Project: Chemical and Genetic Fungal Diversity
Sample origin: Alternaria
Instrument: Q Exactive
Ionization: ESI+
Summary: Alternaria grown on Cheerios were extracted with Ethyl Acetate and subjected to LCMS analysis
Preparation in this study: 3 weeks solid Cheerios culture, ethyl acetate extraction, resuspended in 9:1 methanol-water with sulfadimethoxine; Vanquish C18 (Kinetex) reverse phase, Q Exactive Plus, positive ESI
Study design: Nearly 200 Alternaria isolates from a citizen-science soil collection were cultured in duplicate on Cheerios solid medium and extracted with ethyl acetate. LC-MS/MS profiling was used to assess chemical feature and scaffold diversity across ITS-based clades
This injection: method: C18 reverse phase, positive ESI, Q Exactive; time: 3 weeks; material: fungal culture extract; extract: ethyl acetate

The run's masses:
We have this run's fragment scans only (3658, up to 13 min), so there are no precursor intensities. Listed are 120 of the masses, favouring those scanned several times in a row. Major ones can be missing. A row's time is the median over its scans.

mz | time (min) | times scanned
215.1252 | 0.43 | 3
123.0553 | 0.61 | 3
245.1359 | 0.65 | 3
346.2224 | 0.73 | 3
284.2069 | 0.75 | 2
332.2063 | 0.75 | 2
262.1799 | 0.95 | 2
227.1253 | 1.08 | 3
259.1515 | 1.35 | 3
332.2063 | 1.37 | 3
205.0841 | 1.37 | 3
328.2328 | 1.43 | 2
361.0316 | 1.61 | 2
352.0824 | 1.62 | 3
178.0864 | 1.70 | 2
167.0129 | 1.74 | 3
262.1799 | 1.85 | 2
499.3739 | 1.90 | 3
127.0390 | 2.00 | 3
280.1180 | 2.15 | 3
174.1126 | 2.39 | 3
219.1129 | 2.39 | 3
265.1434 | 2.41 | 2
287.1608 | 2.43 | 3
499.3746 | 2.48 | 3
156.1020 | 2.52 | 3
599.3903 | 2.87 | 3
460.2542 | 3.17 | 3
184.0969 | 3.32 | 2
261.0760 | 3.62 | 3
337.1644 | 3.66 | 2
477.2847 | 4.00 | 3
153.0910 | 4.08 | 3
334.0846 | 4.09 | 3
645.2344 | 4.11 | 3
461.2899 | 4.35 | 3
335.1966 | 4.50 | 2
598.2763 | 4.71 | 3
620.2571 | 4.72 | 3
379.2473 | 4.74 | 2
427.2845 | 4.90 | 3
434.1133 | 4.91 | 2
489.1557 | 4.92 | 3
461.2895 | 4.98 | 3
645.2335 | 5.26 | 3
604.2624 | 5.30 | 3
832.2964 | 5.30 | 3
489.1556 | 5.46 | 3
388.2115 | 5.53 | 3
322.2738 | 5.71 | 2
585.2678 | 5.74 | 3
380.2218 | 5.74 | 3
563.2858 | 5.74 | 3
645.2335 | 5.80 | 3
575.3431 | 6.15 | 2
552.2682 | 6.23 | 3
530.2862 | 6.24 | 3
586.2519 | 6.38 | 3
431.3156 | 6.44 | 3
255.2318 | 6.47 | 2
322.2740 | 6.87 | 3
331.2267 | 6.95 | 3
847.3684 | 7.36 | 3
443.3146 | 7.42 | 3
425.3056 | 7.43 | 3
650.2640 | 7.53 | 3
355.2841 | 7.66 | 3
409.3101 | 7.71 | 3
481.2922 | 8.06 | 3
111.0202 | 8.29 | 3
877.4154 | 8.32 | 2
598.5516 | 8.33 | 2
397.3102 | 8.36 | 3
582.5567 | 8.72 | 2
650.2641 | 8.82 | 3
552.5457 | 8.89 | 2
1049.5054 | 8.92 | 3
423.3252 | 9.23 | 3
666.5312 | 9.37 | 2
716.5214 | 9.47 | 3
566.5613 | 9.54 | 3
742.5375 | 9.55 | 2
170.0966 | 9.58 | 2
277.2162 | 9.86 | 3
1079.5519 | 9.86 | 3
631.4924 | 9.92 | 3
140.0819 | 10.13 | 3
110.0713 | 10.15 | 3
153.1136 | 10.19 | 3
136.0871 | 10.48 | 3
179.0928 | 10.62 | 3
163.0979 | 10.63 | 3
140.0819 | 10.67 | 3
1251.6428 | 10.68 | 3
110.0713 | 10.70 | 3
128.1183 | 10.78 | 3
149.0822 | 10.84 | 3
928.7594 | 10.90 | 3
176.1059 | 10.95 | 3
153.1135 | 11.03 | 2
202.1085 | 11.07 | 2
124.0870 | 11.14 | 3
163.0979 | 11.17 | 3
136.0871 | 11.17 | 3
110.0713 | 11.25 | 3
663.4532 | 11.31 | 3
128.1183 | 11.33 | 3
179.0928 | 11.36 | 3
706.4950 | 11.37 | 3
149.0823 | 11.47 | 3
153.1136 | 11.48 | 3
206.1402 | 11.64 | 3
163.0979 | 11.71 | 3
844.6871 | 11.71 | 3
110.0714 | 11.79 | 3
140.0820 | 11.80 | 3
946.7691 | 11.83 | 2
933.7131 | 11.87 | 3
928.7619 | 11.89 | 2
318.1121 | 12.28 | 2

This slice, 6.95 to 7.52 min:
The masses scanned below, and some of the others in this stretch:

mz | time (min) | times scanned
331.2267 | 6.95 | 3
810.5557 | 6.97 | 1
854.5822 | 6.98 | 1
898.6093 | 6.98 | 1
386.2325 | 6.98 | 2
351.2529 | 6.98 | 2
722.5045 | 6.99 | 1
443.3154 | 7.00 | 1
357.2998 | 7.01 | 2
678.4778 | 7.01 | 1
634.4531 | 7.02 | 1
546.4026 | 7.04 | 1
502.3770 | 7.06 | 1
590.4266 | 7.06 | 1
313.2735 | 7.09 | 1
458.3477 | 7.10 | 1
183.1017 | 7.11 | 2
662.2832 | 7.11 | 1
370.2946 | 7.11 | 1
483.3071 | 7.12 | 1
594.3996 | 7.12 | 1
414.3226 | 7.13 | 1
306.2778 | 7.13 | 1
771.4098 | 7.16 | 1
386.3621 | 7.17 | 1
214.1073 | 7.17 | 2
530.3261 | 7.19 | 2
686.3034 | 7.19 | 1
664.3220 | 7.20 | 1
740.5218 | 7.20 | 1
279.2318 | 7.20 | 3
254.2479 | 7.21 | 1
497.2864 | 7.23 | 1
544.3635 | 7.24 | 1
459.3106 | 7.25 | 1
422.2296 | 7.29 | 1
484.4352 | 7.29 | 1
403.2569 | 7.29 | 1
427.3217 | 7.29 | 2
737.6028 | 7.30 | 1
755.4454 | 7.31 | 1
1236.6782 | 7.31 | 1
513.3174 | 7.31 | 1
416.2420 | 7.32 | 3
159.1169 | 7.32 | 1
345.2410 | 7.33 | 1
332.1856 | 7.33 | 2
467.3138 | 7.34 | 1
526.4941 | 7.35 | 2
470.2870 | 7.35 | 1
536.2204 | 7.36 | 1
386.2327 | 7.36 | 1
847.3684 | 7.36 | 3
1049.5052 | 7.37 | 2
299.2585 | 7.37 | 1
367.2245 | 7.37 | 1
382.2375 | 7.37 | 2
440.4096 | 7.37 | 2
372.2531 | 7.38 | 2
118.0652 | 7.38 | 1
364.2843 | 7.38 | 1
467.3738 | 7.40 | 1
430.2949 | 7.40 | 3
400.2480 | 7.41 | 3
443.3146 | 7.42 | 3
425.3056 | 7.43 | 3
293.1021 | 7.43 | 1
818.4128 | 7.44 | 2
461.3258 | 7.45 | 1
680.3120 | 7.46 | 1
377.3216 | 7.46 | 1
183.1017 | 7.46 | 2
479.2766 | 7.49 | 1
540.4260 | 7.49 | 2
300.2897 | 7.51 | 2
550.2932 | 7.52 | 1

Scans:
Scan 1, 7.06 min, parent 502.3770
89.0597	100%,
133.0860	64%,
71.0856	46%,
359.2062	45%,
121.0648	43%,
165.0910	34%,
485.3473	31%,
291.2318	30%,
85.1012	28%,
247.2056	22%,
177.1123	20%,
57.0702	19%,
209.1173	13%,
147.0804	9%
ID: By mass alone: 133.0860 C6H13O3+, 121.0648 C8H9O+, 89.0597 C4H9O2+, 85.1012 C6H13+, 71.0856 C5H11+, 57.0702 C4H9+. No formula scored well. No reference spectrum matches.

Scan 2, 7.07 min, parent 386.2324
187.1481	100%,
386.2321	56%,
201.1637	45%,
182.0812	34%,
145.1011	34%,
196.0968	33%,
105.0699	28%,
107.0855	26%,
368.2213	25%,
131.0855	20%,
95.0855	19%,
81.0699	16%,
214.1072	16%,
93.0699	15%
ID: Level 3: related to the [M+H]+ ion of Altersetin, CC=CC=CC1C=CC2CC(C)CCC2C1(C)C(O)=C1C(=O)C(C(C)O)N=C1O, with -CH2 (-14.0157 Da). Ion C23H32NO4+, neutral C23H31NO4. The formula is firmer than the structure.
Fragment ions:
81.0699: C6H9+
93.0699: C7H9+
95.0855: C7H11+
105.0699: C8H9+
107.0855: C8H11+
131.0855: C10H11+
145.1011: C11H13+
182.0812: C9H12NO3+
187.1481: C14H19+
196.0968: C10H14NO3+
201.1637: C15H21+
368.2213: C23H30NO3+ (H2O lost)
386.2321: precursor

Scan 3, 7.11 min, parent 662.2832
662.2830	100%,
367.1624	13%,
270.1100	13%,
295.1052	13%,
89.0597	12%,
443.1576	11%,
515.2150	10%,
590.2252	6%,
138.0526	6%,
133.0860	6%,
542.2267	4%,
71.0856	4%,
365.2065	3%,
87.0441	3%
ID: By mass alone: 133.0860 C6H13O3+, 89.0597 C4H9O2+, 87.0441 C4H7O2+, 71.0856 C5H11+. No formula scored well. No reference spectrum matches.

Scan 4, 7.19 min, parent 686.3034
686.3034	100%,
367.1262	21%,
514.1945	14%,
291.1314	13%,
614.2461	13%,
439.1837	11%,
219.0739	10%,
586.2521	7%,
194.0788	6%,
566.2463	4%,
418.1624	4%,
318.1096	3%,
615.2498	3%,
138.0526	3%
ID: Ranked ion formulas (unconfirmed): C36H45N3NaO9+, score 0.25. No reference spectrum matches.

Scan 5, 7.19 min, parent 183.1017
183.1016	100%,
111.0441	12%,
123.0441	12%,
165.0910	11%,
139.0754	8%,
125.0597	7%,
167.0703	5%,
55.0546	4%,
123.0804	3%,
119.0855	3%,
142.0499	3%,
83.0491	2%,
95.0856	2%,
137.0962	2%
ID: Composition C10H15O3+; not identified further.
Fragment ions:
55.0546: C4H7+
83.0491: C5H7O+
95.0856: C7H11+ (C3H4O3 lost)
111.0441: C6H7O2+ (C4H8O lost)
119.0855: C9H11+ (CH2O2 + H2O lost)
123.0441: C7H7O2+ (C3H8O lost)
123.0804: C8H11O+ (C2H4O2 lost)
125.0597: C7H9O2+ (C3H6O lost)
137.0962: C9H13O+ (CH2O2 lost)
139.0754: C8H11O2+ (C2H4O lost)
165.0910: C10H13O2+ (H2O lost)
167.0703: C9H11O3+ (CH4 lost)
183.1016: precursor

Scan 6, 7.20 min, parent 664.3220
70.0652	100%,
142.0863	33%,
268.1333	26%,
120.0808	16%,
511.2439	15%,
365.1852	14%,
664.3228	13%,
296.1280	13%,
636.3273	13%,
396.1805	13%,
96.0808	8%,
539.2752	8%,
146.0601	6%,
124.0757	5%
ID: Mass differences fit CO to 636.3273. By mass alone: 142.0863 C7H12NO2+, 120.0808 C8H10N+, 96.0808 C6H10N+, 70.0652 C4H8N+. Ranked ion formulas (unconfirmed): C36H46N3O9+, score 0.08. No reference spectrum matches.

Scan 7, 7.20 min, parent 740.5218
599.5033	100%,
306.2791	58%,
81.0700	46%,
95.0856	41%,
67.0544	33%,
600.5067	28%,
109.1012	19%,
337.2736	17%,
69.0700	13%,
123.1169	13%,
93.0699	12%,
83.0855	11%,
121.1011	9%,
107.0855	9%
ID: [M+H]+ of PE 36:4, C41H74NO8P (rule-based lipid annotation).
Fragment ions:
67.0544: C5H7+
69.0700: C5H9+
81.0700: C6H9+
83.0855: C6H11+
93.0699: C7H9+
95.0856: C7H11+
107.0855: C8H11+
109.1012: C8H13+
121.1011: C9H13+
123.1169: C9H15+
306.2791: C20H36NO+
337.2736: C21H37O3+
599.5033: C39H67O4+

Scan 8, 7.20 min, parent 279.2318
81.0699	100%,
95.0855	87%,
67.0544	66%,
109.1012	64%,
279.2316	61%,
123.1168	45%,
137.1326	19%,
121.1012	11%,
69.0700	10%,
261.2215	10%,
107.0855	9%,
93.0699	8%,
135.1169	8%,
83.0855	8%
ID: Composition C18H31O2+; not identified further. Class: Fatty Acyls.
Fragment ions:
67.0544: C5H7+
69.0700: C5H9+
81.0699: C6H9+
83.0855: C6H11+
93.0699: C7H9+
95.0855: C7H11+
107.0855: C8H11+
109.1012: C8H13+
121.1012: C9H13+
123.1168: C9H15+
135.1169: C10H15+
137.1326: C10H17+
261.2215: C18H29O+ (H2O lost)
279.2316: precursor

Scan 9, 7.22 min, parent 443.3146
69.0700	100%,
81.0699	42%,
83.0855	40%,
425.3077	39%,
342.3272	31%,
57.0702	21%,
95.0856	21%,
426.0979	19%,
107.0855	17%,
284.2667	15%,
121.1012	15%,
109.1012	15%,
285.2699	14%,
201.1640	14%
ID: Composition C28H43O4+; not identified further.
Fragment ions:
57.0702: C4H9+
69.0700: C5H9+
81.0699: C6H9+
83.0855: C6H11+
95.0856: C7H11+
107.0855: C8H11+
109.1012: C8H13+
121.1012: C9H13+
201.1640: C15H21+
342.3272: C25H42+•

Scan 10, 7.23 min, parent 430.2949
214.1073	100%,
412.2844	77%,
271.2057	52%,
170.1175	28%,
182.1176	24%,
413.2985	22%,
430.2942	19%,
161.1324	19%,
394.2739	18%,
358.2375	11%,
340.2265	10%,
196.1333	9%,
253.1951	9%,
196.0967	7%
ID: Level 2: C26H39NO4 | [M+H]+ | CCC(C)c1c(O)c(C(=O)C2C3C(C)CC(C)CC3C=CC2C2(C)OC2C)c(O)n1C.
Fragment ions:
161.1324: C12H17+
170.1175: C9H16NO2+ (*c1c(O)c(C(C)CC)n(C)c1O)
182.1176: C10H16NO2+
196.0967: C10H14NO3+ (*C(=O)c1c(O)c(C(C)CC)n(C)c1O)
196.1333: C11H18NO2+
214.1073: C10H16NO4+
340.2265: C22H30NO2+ (C4H10O2 lost)
358.2375: C22H32NO3+ (*C1C=CC2CC(C)CC(C)C2C1C(=O)c1c(O)c(C(C)CC)n(C)c1O)
394.2739: C26H36NO2+ (2 H2O lost)
412.2844: C26H38NO3+ (H2O lost)
430.2942: precursor

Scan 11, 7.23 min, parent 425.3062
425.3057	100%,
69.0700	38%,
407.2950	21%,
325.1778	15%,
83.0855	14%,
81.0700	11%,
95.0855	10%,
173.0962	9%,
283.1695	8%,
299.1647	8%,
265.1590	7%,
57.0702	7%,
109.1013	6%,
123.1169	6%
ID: Composition C28H41O3+; not identified further. Class: Steroids and steroid derivatives.
Fragment ions:
57.0702: C4H9+
69.0700: C5H9+
81.0700: C6H9+
83.0855: C6H11+
95.0855: C7H11+
109.1013: C8H13+
123.1169: C9H15+
173.0962: C12H13O+
265.1590: C19H21O+
283.1695: C19H23O2+
299.1647: C19H23O3+
407.2950: C28H39O2+ (H2O lost)
425.3057: precursor

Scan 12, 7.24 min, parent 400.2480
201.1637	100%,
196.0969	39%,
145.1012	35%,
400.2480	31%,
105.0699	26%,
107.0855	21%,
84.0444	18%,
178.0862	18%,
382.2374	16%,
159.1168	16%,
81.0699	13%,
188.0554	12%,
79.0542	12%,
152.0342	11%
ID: Level 2: Altersetin | C24H33NO4 | [M+H]+ | CC=CC=CC1C=CC2CC(C)CCC2C1(C)C(O)=C1C(=O)C(C(C)O)N=C1O Alternative with the same formula: CC=CC=CC1C=CC2CC(C)CCC2C1(C)C(=O)c1c(O)[nH]c(C(C)O)c1O. Class: Organoheterocyclic compounds > Pyrrolines.
Fragment ions:
79.0542: C6H7+
81.0699: C6H9+
84.0444: C4H6NO+
105.0699: C8H9+
107.0855: C8H11+
145.1012: C11H13+
152.0342: C7H6NO3+
159.1168: C12H15+
178.0862: C10H12NO2+
196.0969: C10H14NO3+
201.1637: C15H21+
382.2374: C24H32NO3+ (H2O lost)
400.2480: precursor

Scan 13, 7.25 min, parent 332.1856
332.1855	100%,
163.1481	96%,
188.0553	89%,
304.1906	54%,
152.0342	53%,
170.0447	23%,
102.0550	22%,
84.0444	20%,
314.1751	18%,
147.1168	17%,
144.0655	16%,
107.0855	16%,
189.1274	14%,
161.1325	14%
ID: Composition C19H26NO4+; not identified further.
Fragment ions:
84.0444: C4H6NO+
102.0550: C4H8NO2+
107.0855: C8H11+
144.0655: C6H10NO3+
147.1168: C11H15+
152.0342: C7H6NO3+
161.1325: C12H17+
163.1481: C12H19+
170.0447: C7H8NO4+
189.1274: C13H17O+
304.1906: C18H26NO3+ (CO lost)
314.1751: C19H24NO3+ (H2O lost)
332.1855: precursor

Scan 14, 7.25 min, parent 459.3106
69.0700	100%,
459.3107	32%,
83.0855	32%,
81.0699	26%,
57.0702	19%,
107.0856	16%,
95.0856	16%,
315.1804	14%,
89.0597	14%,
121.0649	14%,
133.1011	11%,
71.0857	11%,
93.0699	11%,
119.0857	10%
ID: Composition C28H43O5+; not identified further.
Fragment ions:
57.0702: C4H9+
69.0700: C5H9+
71.0857: C5H11+
81.0699: C6H9+
83.0855: C6H11+
93.0699: C7H9+
95.0856: C7H11+
107.0856: C8H11+
119.0857: C9H11+
121.0649: C8H9O+
133.1011: C10H13+
459.3107: precursor

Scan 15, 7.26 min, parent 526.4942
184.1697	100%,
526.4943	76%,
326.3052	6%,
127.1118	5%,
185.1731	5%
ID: Ion C31H64N3O3+, likely [M+H]+ of C31H63N3O3; structure open.
Fragment ions:
127.1118: C8H15O+
184.1697: C11H22NO+
326.3052: C20H40NO2+
526.4943: precursor
Chance of each structure for C31H63N3O3 [M+H]+:
CCCCCCCC(=O)NCCCNCCCCNC(=O)CCCCCCCCCCCCCCCO (in silico), p=6%
CCCCCCCCCCCCCC(O)CC(=O)NCCCCNCCCNC(=O)CCCCCCC (in silico), p=4%
not listed, p=90%

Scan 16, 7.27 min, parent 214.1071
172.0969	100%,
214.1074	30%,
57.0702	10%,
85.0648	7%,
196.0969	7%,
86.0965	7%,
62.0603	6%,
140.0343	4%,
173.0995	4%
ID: Composition C10H16NO4+; not identified further.
Fragment ions:
57.0702: C4H9+
62.0603: C2H8NO+
85.0648: C5H9O+
86.0965: C5H12N+
140.0343: C6H6NO3+ (C4H10O lost)
172.0969: C8H14NO3+ (C2H2O lost)
196.0969: C10H14NO3+ (H2O lost)
214.1074: precursor

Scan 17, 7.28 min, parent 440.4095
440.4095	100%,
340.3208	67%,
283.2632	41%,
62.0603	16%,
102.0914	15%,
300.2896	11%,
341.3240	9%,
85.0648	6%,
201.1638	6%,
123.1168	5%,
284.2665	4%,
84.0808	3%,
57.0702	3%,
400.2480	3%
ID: Ion C27H54NO3+, likely [M+H]+ of C27H53NO3; structure open. Class: Fatty Acyls.
Fragment ions:
57.0702: C4H9+
62.0603: C2H8NO+
84.0808: C5H10N+
85.0648: C5H9O+
102.0914: C5H12NO+
123.1168: C9H15+
201.1638: C15H21+
283.2632: C18H35O2+
300.2896: C18H38NO2+
340.3208: C21H42NO2+
440.4095: precursor
Chance of each structure for C27H53NO3 [M+H]+:
CCCCCCCCCCCCCCCC(=O)OCCN1C(C)(C)CC(O)CC1(C)C (in silico), p=20%
not listed, p=80%

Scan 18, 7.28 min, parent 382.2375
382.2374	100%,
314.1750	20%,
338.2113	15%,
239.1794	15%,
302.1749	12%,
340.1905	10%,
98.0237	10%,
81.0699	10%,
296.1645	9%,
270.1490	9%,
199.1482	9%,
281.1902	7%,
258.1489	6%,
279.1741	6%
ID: Composition C24H32NO3+; not identified further.
Fragment ions:
81.0699: C6H9+
98.0237: C4H4NO2+
199.1482: C15H19+
239.1794: C18H23+
258.1489: C16H20NO2+
270.1490: C17H20NO2+
279.1741: C20H23O+
281.1902: C20H25O+
296.1645: C19H22NO2+ (C5H10O lost)
302.1749: C18H24NO3+ (C6H8 lost)
314.1750: C19H24NO3+ (C5H8 lost)
338.2113: C22H28NO2+ (C2H4O lost)
340.1905: C21H26NO3+ (C3H6 lost)
382.2374: precursor

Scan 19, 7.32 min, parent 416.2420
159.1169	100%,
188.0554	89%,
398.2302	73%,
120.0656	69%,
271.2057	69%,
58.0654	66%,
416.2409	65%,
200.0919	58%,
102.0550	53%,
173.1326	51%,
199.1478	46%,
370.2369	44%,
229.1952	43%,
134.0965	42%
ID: Ion C24H34NO5+, likely [M+H]+ of C24H33NO5; structure open.
Fragment ions:
58.0654: C3H8N+
102.0550: C4H8NO2+
120.0656: C4H10NO3+
134.0965: C9H12N+
159.1169: C12H15+
173.1326: C13H17+
188.0554: C7H10NO5+
199.1478: C15H19+
200.0919: C9H14NO4+
229.1952: C17H25+
271.2057: C19H27O+
370.2369: C23H32NO3+ (CH2O2 lost)
416.2409: precursor

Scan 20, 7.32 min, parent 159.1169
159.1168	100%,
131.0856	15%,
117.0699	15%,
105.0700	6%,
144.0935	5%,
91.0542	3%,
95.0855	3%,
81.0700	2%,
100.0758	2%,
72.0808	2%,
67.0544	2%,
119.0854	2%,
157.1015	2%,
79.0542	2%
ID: Composition C12H15+; not identified further.
Fragment ions:
67.0544: C5H7+ (C7H8 lost)
79.0542: C6H7+ (C6H8 lost)
81.0700: C6H9+ (C6H6 lost)
91.0542: C7H7+ (C5H8 lost)
95.0855: C7H11+ (C5H4 lost)
105.0700: C8H9+ (C4H6 lost)
117.0699: C9H9+ (C3H6 lost)
119.0854: C9H11+ (C3H4 lost)
131.0856: C10H11+ (C2H4 lost)
144.0935: C11H12+•
159.1168: precursor

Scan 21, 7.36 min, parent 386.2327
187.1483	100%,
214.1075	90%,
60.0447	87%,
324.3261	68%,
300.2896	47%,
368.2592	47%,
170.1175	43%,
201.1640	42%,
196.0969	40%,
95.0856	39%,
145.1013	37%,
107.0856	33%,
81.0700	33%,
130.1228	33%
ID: Composition C23H32NO4+; not identified further.
Fragment ions:
60.0447: C2H6NO+
81.0700: C6H9+
95.0856: C7H11+
107.0856: C8H11+
130.1228: C7H16NO+
145.1013: C11H13+
170.1175: C9H16NO2+
187.1483: C14H19+
196.0969: C10H14NO3+
201.1640: C15H21+
214.1075: C10H16NO4+

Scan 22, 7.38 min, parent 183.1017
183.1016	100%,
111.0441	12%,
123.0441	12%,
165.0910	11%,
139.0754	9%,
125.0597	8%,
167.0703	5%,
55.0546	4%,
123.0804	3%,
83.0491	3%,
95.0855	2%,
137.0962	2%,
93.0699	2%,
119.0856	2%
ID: Ion C10H15O3+, likely [M+H]+ of C10H14O3; structure open.
Fragment ions:
55.0546: C4H7+
83.0491: C5H7O+
93.0699: C7H9+ (C3H6O3 lost)
95.0855: C7H11+ (C3H4O3 lost)
111.0441: C6H7O2+ (C4H8O lost)
119.0856: C9H11+ (CH2O2 + H2O lost)
123.0441: C7H7O2+ (C3H8O lost)
123.0804: C8H11O+ (C2H4O2 lost)
125.0597: C7H9O2+ (C3H6O lost)
137.0962: C9H13O+ (CH2O2 lost)
139.0754: C8H11O2+ (C2H4O lost)
165.0910: C10H13O2+ (H2O lost)
167.0703: C9H11O3+ (CH4 lost)
183.1016: precursor

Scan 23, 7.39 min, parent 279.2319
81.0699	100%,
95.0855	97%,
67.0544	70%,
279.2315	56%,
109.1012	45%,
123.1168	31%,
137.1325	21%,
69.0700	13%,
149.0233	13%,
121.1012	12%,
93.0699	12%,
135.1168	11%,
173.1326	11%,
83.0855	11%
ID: Composition C18H31O2+; not identified further. Class: Fatty Acyls.
Fragment ions:
67.0544: C5H7+
69.0700: C5H9+
81.0699: C6H9+
83.0855: C6H11+
93.0699: C7H9+
95.0855: C7H11+
109.1012: C8H13+
121.1012: C9H13+
123.1168: C9H15+
135.1168: C10H15+
137.1325: C10H17+
279.2315: precursor

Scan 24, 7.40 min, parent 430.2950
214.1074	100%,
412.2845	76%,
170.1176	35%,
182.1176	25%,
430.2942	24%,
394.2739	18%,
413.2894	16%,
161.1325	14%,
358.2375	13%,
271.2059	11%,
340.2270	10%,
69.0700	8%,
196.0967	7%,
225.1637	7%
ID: Level 2: C26H39NO4 | [M+H]+ | CCC(C)c1c(O)c(C(=O)C2C3C(C)CC(C)CC3C=CC2C2(C)OC2C)c(O)n1C Isomers are not excluded.
Fragment ions:
69.0700: C5H9+
161.1325: C12H17+
170.1176: C9H16NO2+ (*c1c(O)c(C(C)CC)n(C)c1O)
182.1176: C10H16NO2+
196.0967: C10H14NO3+ (*C(=O)c1c(O)c(C(C)CC)n(C)c1O)
214.1074: C10H16NO4+
225.1637: C17H21+
340.2270: C22H30NO2+ (C4H10O2 lost)
358.2375: C22H32NO3+ (*C1C=CC2CC(C)CC(C)C2C1C(=O)c1c(O)c(C(C)CC)n(C)c1O)
394.2739: C26H36NO2+ (2 H2O lost)
412.2845: C26H38NO3+ (H2O lost)
430.2942: precursor

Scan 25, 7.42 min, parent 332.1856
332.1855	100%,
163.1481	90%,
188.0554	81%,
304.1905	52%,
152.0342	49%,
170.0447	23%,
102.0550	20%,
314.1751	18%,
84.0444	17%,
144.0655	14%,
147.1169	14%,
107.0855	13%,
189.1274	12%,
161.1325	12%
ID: Composition C19H26NO4+; not identified further.
Fragment ions:
84.0444: C4H6NO+
102.0550: C4H8NO2+
107.0855: C8H11+
144.0655: C6H10NO3+
147.1169: C11H15+
152.0342: C7H6NO3+
161.1325: C12H17+
163.1481: C12H19+
170.0447: C7H8NO4+
189.1274: C13H17O+
304.1905: C18H26NO3+ (CO lost)
314.1751: C19H24NO3+ (H2O lost)
332.1855: precursor

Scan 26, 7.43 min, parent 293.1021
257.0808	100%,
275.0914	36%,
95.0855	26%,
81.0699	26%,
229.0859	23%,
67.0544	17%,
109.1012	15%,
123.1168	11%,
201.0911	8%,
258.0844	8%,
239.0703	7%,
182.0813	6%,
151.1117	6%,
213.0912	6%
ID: [M+H]+ of C15H16O6; a weak lead is Altenuene, COc1cc(O)c2c(c1)C1=CC(O)C(O)CC1(C)OC2=O or something close to it.
Fragment ions:
67.0544: C5H7+
81.0699: C6H9+
95.0855: C7H11+
109.1012: C8H13+
201.0911: C13H13O2+ (C2H4O4 lost)
213.0912: C14H13O2+ (CH4O4 lost)
229.0859: C14H13O3+ (CH2O2 + H2O lost)
239.0703: C15H11O3+ (3 H2O lost)
257.0808: C15H13O4+ (2 H2O lost)
275.0914: C15H15O5+ (H2O lost)
Chance of each structure for C15H16O6 [M+H]+:
Altenuene, COc1cc(O)c2c(c1)C1=CC(O)C(O)CC1(C)OC2=O, p=32%
not listed, p=68%

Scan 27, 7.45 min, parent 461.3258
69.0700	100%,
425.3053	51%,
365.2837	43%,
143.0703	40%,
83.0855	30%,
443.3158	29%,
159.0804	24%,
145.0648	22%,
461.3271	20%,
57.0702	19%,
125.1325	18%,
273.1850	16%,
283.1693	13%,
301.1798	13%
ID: Composition C28H45O5+; not identified further.
Fragment ions:
57.0702: C4H9+
69.0700: C5H9+
83.0855: C6H11+
125.1325: C9H17+
143.0703: C7H11O3+
145.0648: C10H9O+
159.0804: C11H11O+
273.1850: C18H25O2+
301.1798: C19H25O3+
365.2837: C26H37O+
425.3053: C28H41O3+ (2 H2O lost)
443.3158: C28H43O4+ (H2O lost)
461.3271: precursor

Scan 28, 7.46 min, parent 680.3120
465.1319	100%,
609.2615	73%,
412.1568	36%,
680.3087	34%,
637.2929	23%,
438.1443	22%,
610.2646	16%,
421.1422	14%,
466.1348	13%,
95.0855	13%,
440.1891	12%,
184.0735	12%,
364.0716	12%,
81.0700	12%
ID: By mass alone: 95.0855 C7H11+, 81.0700 C6H9+. No formula scored well. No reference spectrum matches.

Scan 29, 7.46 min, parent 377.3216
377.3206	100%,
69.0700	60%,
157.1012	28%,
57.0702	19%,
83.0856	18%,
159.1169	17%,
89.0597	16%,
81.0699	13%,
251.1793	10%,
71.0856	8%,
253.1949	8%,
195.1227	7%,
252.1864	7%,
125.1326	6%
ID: Ion C28H41+, likely [M+H-2H2O]+ of C28H44O2; structure open. Class: Steroids and steroid derivatives.
Fragment ions:
57.0702: C4H9+
69.0700: C5H9+
71.0856: C5H11+
81.0699: C6H9+
83.0856: C6H11+
125.1326: C9H17+
157.1012: C12H13+
159.1169: C12H15+
251.1793: C19H23+
252.1864: C19H24+•
253.1949: C19H25+
377.3206: precursor
Chance of each structure for C28H44O2 [M+H-2H2O]+:
5,6-Epoxyergosterol, CC(C)C(C)C=CC(C)C1CCC2C3=CC4OC45CC(O)CCC5(C)C3CCC21C, p=20%
CC(C)C(C)C=CC(C)C1CCC2C3=CCC4(O)CC(O)CCC4(C)C3=CCC21C (in silico), p=4%
CC(C)C(C)C=CC(C)C1CCC2C3=CC(O)C4=CC(O)CCC4(C)C3CCC21C (in silico), p=4%
not listed, p=72%

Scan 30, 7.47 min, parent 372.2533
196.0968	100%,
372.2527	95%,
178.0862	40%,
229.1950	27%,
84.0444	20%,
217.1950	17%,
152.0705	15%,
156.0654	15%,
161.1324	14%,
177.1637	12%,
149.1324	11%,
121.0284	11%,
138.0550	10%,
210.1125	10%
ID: Ion C23H34NO3+, likely [M+H]+ of C23H33NO3; structure open.
Fragment ions:
84.0444: C4H6NO+
121.0284: C7H5O2+
138.0550: C7H8NO2+
149.1324: C11H17+
152.0705: C8H10NO2+
156.0654: C7H10NO3+
161.1324: C12H17+
177.1637: C13H21+
178.0862: C10H12NO2+
196.0968: C10H14NO3+
210.1125: C11H16NO3+
217.1950: C16H25+
229.1950: C17H25+
372.2527: precursor

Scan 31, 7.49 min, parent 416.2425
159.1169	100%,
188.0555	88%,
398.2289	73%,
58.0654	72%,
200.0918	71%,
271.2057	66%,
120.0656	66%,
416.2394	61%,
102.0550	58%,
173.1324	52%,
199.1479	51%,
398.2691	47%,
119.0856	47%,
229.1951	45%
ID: By mass alone: 173.1324 C13H17+, 159.1169 C12H15+, 120.0656 C4H10NO3+, 119.0856 C9H11+, 102.0550 C4H8NO2+, 58.0654 C3H8N+. No formula scored well. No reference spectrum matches.

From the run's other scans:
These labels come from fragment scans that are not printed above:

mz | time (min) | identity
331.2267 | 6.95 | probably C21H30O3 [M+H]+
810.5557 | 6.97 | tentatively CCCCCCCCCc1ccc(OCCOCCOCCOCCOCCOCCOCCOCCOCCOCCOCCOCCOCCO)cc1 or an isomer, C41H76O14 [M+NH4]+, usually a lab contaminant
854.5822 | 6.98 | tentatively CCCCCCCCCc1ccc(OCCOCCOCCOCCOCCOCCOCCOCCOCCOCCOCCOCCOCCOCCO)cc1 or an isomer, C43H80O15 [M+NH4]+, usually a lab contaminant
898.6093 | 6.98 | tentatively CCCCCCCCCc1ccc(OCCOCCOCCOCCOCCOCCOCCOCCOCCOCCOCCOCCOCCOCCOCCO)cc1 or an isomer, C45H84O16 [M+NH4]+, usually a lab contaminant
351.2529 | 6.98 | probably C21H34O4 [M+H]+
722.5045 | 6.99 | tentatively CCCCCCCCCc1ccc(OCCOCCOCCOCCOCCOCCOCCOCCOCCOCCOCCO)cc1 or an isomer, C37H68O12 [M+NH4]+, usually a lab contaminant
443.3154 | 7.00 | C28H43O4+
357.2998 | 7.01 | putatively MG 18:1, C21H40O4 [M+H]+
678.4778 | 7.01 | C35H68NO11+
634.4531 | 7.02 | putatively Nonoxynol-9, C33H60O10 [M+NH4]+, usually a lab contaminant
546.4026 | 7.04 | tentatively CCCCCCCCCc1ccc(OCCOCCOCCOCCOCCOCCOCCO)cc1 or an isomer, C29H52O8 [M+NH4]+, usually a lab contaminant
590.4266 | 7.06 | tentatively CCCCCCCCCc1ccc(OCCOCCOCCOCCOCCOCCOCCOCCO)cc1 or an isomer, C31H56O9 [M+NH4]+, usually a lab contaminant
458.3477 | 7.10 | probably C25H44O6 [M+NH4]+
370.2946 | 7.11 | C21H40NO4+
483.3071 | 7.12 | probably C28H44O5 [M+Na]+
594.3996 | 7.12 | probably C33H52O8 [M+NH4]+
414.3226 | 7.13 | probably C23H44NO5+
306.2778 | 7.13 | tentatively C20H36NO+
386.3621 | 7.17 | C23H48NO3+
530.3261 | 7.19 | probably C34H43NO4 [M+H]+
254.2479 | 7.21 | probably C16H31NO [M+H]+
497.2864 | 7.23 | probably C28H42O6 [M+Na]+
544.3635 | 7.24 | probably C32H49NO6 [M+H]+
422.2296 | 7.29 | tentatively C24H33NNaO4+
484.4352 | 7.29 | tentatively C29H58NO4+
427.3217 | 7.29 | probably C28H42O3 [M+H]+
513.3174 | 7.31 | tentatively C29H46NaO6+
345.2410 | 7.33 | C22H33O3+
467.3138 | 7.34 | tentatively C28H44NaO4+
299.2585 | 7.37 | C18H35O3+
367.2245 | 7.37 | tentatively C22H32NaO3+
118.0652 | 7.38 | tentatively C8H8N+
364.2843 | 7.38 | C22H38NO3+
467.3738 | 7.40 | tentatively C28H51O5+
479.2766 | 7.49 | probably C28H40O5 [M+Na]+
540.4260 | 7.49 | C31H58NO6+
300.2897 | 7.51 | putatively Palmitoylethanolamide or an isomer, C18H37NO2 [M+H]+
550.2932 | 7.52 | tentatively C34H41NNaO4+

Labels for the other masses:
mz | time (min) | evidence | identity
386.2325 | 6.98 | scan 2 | probably C23H31NO4 [M+H]+
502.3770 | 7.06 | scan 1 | unknown
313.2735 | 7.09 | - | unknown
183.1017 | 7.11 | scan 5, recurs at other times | C10H15O3+ (perhaps background, or a peak's tail)
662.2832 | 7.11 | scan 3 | unknown
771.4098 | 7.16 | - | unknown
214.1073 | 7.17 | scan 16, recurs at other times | C10H16NO4+ (perhaps background, or a peak's tail)
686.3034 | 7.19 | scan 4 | unknown
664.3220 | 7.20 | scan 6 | unknown
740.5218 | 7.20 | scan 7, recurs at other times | PE 36:4, C41H74NO8P [M+H]+ (perhaps background, or a peak's tail)
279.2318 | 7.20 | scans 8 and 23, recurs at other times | C18H31O2+ (perhaps background, or a peak's tail)
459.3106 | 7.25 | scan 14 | C28H43O5+
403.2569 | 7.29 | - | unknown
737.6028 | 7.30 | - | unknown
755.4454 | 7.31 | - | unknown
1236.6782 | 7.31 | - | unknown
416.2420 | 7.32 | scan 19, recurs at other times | probably C24H33NO5 [M+H]+ (perhaps background, or a peak's tail)
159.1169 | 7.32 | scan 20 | C12H15+
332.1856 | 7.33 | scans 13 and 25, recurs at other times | C19H26NO4+ (perhaps background, or a peak's tail)
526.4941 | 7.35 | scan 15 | probably C31H63N3O3 [M+H]+
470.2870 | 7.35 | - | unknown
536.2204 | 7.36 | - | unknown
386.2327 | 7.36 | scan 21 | C23H32NO4+
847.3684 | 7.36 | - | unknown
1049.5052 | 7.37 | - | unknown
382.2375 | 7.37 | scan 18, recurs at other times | C24H32NO3+ (perhaps background, or a peak's tail)
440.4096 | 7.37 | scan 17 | probably C27H53NO3 [M+H]+
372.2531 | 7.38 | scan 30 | probably C23H33NO3 [M+H]+
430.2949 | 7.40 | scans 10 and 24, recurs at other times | putatively CCC(C)c1c(O)c(C(=O)C2C3C(C)CC(C)CC3C=CC2C2(C)OC2C)c(O)n1C, C26H39NO4 [M+H]+ (perhaps background, or a peak's tail)
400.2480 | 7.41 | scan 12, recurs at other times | putatively Altersetin or an isomer, C24H33NO4 [M+H]+ (perhaps background, or a peak's tail)
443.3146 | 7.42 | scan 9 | C28H43O4+
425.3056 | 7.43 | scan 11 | C28H41O3+
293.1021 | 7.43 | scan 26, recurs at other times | tentatively Altenuene or an isomer, C15H16O6 [M+H]+ (perhaps background, or a peak's tail)
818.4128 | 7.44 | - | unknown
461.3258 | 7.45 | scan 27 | C28H45O5+
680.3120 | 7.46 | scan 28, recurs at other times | unknown (perhaps background, or a peak's tail)
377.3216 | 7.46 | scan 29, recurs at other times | probably C28H44O2 [M+H-2H2O]+ (perhaps background, or a peak's tail)
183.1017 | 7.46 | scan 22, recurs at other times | probably C10H14O3 [M+H]+ (perhaps background, or a peak's tail)